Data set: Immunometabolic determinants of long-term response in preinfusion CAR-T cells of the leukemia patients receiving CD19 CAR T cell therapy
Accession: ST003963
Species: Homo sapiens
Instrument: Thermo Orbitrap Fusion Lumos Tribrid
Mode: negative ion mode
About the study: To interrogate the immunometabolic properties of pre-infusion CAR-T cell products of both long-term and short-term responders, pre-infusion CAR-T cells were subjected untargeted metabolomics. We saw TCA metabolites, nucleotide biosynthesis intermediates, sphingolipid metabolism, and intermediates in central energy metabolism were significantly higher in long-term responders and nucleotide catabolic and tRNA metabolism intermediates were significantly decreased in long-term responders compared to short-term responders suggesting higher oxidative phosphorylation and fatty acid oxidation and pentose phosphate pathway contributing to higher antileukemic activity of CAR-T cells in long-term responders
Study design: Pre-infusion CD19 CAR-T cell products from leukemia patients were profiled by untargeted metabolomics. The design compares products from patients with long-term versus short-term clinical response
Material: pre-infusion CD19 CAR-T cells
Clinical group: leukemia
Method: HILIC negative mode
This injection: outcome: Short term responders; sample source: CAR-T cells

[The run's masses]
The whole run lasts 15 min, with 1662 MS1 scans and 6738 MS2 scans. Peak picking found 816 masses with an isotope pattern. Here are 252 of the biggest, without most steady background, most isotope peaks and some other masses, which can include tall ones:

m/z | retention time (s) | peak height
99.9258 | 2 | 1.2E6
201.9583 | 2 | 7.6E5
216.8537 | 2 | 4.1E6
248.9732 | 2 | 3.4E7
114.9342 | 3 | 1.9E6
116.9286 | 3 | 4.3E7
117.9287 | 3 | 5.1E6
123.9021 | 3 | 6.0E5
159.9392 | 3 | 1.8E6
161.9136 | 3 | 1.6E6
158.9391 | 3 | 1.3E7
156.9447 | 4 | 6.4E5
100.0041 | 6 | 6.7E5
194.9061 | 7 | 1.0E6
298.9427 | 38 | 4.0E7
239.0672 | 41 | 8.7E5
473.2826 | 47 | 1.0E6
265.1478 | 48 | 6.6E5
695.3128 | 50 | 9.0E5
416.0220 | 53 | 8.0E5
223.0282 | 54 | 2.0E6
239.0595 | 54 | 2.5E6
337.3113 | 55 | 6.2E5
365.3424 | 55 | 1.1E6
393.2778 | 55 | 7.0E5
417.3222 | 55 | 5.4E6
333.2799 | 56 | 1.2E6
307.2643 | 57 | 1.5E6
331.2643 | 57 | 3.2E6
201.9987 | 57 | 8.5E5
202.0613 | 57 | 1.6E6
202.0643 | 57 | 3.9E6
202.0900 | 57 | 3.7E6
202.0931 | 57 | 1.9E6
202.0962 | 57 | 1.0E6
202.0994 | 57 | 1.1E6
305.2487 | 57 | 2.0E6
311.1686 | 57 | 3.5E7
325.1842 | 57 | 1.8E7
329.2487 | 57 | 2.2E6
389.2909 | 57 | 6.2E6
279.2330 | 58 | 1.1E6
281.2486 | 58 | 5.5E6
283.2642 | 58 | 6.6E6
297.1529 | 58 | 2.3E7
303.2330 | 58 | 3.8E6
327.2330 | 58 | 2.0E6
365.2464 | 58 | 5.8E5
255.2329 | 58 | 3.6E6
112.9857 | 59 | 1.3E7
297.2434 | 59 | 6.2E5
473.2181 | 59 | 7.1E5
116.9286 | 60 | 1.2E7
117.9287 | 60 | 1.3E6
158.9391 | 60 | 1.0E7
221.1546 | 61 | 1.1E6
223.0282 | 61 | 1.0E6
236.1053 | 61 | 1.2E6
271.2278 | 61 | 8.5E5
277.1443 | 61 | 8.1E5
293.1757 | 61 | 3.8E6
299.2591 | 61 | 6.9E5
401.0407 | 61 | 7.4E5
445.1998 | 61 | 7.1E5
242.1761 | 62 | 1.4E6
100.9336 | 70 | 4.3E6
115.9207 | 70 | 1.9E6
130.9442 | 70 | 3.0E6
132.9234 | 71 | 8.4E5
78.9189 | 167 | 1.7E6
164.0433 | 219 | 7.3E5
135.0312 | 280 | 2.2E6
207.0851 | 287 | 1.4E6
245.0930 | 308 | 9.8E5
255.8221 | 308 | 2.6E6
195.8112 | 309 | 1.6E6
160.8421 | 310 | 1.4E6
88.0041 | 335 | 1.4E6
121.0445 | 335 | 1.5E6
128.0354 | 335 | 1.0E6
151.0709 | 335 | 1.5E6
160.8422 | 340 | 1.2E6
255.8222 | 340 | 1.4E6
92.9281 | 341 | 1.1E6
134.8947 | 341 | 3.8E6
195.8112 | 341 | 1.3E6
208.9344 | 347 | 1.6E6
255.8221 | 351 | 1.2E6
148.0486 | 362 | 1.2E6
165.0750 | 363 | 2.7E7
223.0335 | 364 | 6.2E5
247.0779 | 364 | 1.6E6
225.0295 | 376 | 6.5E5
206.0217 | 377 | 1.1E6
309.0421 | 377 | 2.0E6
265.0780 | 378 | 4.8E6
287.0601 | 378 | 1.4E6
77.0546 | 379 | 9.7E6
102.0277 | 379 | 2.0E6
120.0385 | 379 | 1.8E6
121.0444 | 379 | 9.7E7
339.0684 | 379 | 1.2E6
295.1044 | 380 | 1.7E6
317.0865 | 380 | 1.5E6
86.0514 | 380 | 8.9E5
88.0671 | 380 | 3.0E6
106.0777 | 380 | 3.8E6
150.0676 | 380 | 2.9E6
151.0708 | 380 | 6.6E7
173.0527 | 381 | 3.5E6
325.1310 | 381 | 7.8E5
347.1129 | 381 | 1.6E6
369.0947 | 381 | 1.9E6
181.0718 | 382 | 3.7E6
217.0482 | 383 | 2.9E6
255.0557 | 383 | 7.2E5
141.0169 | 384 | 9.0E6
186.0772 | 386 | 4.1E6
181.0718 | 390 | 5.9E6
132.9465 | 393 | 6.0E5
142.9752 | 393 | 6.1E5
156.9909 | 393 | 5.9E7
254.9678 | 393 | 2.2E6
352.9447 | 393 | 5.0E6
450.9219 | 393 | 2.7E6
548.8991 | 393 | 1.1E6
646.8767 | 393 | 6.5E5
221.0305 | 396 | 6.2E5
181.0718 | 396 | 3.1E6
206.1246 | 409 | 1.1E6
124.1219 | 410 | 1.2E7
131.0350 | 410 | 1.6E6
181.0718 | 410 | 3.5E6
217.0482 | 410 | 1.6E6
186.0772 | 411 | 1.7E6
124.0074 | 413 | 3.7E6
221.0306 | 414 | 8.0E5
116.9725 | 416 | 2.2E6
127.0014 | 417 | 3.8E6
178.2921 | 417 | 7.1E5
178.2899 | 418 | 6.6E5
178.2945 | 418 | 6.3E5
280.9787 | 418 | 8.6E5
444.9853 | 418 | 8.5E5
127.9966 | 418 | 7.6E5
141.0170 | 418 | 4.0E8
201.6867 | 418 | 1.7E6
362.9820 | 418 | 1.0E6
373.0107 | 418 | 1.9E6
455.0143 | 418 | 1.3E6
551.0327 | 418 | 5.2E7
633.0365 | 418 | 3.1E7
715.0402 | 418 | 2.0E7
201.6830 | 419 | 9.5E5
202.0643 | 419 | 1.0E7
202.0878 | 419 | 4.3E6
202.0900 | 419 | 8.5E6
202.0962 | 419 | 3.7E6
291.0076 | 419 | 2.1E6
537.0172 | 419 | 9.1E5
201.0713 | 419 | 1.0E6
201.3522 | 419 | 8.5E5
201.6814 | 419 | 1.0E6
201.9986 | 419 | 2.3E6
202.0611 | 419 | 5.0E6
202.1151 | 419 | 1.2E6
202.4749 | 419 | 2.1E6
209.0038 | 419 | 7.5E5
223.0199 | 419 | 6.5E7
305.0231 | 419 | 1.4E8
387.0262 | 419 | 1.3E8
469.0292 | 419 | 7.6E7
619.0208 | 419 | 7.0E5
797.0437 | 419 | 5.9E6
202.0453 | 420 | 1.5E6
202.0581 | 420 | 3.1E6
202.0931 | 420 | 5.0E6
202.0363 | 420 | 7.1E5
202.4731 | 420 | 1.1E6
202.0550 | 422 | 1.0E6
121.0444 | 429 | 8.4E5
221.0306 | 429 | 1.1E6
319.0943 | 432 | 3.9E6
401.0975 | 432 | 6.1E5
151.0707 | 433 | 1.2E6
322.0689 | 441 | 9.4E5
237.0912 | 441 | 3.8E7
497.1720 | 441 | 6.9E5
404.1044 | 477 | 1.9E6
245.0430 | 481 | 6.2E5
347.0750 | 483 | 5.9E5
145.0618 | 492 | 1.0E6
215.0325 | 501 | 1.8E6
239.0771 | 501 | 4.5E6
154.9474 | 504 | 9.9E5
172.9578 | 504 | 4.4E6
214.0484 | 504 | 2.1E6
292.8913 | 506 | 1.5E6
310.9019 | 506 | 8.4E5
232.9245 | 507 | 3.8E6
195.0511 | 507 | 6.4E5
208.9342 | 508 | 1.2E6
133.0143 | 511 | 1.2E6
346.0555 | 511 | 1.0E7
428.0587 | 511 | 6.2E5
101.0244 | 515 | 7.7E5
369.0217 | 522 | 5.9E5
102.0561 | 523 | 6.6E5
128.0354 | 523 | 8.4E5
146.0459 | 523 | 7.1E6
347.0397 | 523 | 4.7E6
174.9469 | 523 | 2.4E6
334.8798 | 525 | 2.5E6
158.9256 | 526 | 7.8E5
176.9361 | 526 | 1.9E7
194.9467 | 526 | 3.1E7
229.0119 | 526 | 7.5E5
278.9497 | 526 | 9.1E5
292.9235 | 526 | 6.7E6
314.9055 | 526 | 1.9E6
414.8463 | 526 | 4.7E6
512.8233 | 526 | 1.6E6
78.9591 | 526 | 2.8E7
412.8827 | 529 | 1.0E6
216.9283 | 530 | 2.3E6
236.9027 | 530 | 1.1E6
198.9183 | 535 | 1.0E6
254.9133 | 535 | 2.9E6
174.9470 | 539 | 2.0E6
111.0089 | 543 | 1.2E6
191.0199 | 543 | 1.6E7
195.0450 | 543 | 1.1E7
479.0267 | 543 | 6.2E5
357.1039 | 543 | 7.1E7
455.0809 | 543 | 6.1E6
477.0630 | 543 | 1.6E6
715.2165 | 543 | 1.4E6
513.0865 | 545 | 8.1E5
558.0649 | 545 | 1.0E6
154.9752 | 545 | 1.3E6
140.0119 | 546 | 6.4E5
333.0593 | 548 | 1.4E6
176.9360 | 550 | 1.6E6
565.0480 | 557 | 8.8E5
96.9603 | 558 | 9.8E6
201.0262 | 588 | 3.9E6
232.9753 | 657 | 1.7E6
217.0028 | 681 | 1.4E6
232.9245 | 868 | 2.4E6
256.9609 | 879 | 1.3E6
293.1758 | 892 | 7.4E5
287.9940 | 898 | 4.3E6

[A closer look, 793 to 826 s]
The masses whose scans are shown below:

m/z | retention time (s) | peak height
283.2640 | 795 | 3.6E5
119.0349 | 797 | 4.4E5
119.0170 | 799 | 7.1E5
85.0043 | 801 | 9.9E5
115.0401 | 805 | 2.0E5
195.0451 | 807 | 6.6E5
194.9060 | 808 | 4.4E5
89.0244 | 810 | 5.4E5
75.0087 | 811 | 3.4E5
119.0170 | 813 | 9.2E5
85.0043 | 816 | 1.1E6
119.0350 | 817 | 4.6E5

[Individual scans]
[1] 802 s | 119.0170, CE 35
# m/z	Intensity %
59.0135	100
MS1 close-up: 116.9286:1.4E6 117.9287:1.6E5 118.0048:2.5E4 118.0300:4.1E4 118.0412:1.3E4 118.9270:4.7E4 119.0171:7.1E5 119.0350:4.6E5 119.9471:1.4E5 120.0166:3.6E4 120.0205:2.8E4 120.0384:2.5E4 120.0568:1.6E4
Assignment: Likely formula C4H8O2S ([M-H]-, ion C4H7O2S-). A better scan would help confirm this. Estimated probability 0.83.
Structure candidates for C4H8O2S [M-H]-, most likely first: 3-(Methylthio)propionic acid, CSCCC(=O)O: 0.25 | 2-sulfanylethyl acetate, CC(=O)OCCS: 0.03 | something else: 0.72
Peaks: 59.0135: C2H3O2-

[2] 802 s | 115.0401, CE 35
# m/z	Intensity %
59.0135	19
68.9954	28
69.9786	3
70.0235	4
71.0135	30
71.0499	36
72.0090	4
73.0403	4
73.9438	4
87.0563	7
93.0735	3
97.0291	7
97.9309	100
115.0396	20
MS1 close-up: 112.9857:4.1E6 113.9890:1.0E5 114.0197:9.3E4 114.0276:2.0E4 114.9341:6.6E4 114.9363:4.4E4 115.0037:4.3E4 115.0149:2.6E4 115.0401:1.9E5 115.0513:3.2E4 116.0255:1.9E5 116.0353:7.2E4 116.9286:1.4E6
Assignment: Ion formula C5H7O3-; adduct and structure open. A better scan would help confirm this. The spectrum may be mixed.

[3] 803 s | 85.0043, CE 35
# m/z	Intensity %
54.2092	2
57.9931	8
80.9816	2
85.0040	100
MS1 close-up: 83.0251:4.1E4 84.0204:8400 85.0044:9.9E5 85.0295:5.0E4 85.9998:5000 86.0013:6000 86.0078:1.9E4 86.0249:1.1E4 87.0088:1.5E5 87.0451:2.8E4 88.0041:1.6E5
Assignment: Likely formula C2H2N2O2 ([M-H]-, ion C2HN2O2-). Estimated probability 0.93.
Peaks: 57.9931: CNO2- | 85.0040: precursor

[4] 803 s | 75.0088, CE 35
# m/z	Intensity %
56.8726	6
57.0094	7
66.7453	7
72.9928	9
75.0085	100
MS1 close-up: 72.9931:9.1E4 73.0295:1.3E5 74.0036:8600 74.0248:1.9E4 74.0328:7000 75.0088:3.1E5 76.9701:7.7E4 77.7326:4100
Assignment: Ion formula C2H3O3-; adduct and structure open.

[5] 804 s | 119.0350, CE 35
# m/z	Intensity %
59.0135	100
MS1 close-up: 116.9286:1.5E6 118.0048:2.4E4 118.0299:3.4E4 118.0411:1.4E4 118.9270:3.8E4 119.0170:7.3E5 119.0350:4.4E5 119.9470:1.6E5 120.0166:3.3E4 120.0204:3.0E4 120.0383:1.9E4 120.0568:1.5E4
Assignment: Ion formula C4H7O4-; adduct and structure open. A better scan would help confirm this. Estimated probability 0.98. The spectrum may be mixed.
Peaks: 59.0135: C2H3O2-

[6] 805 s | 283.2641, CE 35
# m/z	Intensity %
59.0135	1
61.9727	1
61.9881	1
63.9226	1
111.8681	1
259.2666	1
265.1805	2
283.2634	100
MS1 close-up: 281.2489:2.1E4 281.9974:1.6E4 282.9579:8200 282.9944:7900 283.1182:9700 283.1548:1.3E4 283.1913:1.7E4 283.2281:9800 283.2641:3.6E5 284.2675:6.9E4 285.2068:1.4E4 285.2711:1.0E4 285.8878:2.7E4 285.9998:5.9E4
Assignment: Tentative composition C18H35O2-.

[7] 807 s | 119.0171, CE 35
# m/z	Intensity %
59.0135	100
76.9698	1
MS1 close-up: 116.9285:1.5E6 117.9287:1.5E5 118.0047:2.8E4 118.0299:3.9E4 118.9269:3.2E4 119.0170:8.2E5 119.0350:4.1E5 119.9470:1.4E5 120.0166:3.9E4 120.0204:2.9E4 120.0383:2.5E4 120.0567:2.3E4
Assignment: Likely formula C4H8O2S ([M-H]-, ion C4H7O2S-). Estimated probability 0.89.
Structure candidates for C4H8O2S [M-H]-, most likely first: 3-(Methylthio)propionic acid, CSCCC(=O)O: 0.16 | 2-sulfanylethyl acetate, CC(=O)OCCS: 0.03 | something else: 0.81
Peaks: 59.0135: C2H3O2-

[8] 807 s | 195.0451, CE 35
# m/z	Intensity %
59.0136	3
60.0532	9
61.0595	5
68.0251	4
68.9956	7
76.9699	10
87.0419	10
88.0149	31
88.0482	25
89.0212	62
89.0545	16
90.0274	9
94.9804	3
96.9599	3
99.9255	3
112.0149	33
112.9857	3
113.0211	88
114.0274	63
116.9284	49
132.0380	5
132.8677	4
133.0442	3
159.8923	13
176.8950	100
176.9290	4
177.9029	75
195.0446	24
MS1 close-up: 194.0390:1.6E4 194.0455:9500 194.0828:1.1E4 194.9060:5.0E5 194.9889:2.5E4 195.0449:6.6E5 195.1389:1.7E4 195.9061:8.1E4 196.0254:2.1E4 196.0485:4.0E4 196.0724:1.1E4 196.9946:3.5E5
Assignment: Tentative composition C5H11N2O4S-. This spectrum alone may not be enough to confirm it. Some main peaks are unassigned, so the spectrum may be mixed.

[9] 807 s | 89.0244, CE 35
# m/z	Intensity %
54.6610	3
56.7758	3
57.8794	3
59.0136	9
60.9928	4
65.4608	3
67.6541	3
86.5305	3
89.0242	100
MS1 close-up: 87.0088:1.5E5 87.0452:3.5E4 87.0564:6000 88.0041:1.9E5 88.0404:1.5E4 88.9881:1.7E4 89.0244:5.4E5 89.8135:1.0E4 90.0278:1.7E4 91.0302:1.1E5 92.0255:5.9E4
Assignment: Likely formula C3H6O3 ([M-H]-, ion C3H5O3-).

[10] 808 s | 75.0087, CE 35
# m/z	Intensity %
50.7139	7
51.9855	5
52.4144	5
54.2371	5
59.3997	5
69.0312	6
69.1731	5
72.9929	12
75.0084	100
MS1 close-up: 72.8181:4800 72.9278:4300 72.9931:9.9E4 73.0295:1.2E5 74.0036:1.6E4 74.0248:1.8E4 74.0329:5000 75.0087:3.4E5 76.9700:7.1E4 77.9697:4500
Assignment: Likely formula C2H4O3 ([M-H]-, ion C2H3O3-).

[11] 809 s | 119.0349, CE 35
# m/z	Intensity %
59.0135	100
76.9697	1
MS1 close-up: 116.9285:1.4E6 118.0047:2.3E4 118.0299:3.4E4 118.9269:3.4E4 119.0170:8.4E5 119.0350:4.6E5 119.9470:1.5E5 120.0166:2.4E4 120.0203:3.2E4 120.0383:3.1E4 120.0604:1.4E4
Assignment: Ion formula C4H7O4-; adduct and structure open. Estimated probability 1.00. The spectrum may be mixed.
Peaks: 59.0135: C2H3O2-

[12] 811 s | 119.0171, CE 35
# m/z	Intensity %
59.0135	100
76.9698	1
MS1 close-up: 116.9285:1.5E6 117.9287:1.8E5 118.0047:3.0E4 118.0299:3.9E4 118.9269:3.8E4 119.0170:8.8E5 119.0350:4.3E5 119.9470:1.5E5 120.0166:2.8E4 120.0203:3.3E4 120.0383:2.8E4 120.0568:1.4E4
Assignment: Likely formula C4H8O2S ([M-H]-, ion C4H7O2S-). Estimated probability 0.89.
Structure candidates for C4H8O2S [M-H]-, most likely first: 3-(Methylthio)propionic acid, CSCCC(=O)O: 0.16 | 2-sulfanylethyl acetate, CC(=O)OCCS: 0.03 | something else: 0.81
Peaks: 59.0135: C2H3O2-

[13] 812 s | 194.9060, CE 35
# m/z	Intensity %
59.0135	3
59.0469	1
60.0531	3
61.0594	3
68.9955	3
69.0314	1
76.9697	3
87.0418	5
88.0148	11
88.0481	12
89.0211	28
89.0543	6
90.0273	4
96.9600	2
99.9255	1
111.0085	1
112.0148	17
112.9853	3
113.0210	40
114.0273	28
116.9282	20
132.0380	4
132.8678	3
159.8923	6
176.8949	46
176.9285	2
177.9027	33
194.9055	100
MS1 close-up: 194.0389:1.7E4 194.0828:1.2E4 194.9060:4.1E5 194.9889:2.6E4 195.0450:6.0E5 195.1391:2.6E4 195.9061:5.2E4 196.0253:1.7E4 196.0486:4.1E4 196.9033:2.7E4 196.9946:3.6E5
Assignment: Reads as metal adduct ion. Estimated probability 0.85. The spectrum may be mixed.

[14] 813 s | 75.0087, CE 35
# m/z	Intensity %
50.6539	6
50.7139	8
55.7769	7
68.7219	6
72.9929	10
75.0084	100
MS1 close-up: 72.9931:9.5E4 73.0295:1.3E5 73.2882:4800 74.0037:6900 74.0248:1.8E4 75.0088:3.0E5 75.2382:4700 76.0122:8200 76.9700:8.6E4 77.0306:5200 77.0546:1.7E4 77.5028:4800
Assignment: Ion formula C2H3O3-; adduct and structure open. A better scan would help confirm this.

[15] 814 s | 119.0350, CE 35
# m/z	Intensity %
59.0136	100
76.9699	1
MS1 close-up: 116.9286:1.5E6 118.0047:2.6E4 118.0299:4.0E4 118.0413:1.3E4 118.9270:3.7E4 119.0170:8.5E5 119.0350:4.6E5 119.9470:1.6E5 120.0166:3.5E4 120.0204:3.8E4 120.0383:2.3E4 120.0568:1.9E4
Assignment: Ion formula C4H7O4-; adduct and structure open. Estimated probability 1.00. The spectrum may be mixed.
Peaks: 59.0136: C2H3O2-

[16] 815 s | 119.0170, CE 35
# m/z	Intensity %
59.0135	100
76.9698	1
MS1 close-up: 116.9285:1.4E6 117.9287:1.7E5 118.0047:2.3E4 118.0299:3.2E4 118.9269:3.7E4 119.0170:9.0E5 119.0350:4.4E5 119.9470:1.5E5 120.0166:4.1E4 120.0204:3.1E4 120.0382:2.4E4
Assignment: Likely formula C4H8O2S ([M-H]-, ion C4H7O2S-). Estimated probability 0.89.
Structure candidates for C4H8O2S [M-H]-, most likely first: 3-(Methylthio)propionic acid, CSCCC(=O)O: 0.16 | 2-sulfanylethyl acetate, CC(=O)OCCS: 0.03 | something else: 0.81
Peaks: 59.0135: C2H3O2-

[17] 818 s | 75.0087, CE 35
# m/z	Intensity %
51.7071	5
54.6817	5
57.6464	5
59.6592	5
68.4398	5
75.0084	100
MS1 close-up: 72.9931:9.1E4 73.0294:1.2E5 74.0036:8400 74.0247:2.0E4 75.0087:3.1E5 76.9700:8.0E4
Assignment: Ion formula C2H3O3-; adduct and structure open. A better scan would help confirm this.

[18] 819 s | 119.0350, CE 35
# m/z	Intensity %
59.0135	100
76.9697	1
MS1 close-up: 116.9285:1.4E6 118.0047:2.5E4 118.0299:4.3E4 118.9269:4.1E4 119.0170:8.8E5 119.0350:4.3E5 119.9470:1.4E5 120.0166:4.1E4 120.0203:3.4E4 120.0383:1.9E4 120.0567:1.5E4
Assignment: Ion formula C4H7O4-; adduct and structure open. Estimated probability 1.00. The spectrum may be mixed.
Peaks: 59.0135: C2H3O2-

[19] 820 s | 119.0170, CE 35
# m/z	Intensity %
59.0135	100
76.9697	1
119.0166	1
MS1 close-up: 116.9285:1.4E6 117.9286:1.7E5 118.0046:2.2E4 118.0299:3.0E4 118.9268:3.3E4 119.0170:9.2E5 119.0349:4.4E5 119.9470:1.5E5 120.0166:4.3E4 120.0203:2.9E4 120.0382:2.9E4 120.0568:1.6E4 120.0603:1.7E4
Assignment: Likely formula C4H8O2S ([M-H]-, ion C4H7O2S-). Estimated probability 0.89.
Structure candidates for C4H8O2S [M-H]-, most likely first: 3-(Methylthio)propionic acid, CSCCC(=O)O: 0.16 | 2-sulfanylethyl acetate, CC(=O)OCCS: 0.03 | something else: 0.81
Peaks: 59.0135: C2H3O2- | 119.0166: precursor

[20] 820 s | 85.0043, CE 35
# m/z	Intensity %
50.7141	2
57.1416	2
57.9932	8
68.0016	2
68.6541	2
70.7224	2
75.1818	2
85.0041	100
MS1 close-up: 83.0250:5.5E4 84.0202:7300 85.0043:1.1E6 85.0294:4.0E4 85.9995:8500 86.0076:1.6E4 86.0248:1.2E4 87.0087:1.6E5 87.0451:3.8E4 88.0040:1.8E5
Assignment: Likely formula C2H2N2O2 ([M-H]-, ion C2HN2O2-). Estimated probability 0.99.
Structure candidates for C2H2N2O2 [M-H]-, most likely first: 1-cyano-N-hydroxyformamide, N#CC(=O)NO: 0.31 | Furoxan, [O-][n+]1ccno1: 0.07 | something else: 0.62
Peaks: 57.9932: CNO2- | 68.0016: C2N2O-• | 85.0041: precursor

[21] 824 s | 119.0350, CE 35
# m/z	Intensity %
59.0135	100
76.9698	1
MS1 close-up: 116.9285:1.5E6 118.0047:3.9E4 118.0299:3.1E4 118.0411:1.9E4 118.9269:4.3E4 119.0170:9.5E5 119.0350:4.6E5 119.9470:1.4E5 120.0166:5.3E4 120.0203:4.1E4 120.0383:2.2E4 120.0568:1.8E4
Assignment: Ion formula C4H7O4-; adduct and structure open. Estimated probability 1.00. The spectrum may be mixed.
Peaks: 59.0135: C2H3O2-

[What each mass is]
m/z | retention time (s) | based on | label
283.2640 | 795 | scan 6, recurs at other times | tentatively C18H35O2- (perhaps background, or a peak's tail)
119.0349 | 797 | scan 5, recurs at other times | probably C4H7O4- (the spectrum may be mixed) (perhaps background, or a peak's tail)
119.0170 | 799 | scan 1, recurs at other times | probably C4H8O2S [M-H]- (perhaps background, or a peak's tail)
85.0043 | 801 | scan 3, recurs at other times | probably C2H2N2O2 [M-H]- (perhaps background, or a peak's tail)
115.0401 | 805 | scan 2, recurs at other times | probably C5H7O3- (the spectrum may be mixed) (perhaps background, or a peak's tail)
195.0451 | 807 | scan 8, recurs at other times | tentatively C5H11N2O4S- (the spectrum may be mixed) (perhaps background, or a peak's tail)
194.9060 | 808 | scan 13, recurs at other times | probably a metal adduct ion (perhaps background, or a peak's tail)
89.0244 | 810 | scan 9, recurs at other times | probably C3H6O3 [M-H]- (perhaps background, or a peak's tail)
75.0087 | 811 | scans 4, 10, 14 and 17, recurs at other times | probably C2H4O3 [M-H]- (perhaps background, or a peak's tail)
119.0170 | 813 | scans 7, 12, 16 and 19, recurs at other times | probably C4H8O2S [M-H]- (perhaps background, or a peak's tail)
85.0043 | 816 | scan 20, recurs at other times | probably C2H2N2O2 [M-H]- (perhaps background, or a peak's tail)
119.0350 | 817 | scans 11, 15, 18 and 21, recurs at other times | C4H7O4- (the spectrum may be mixed) (perhaps background, or a peak's tail)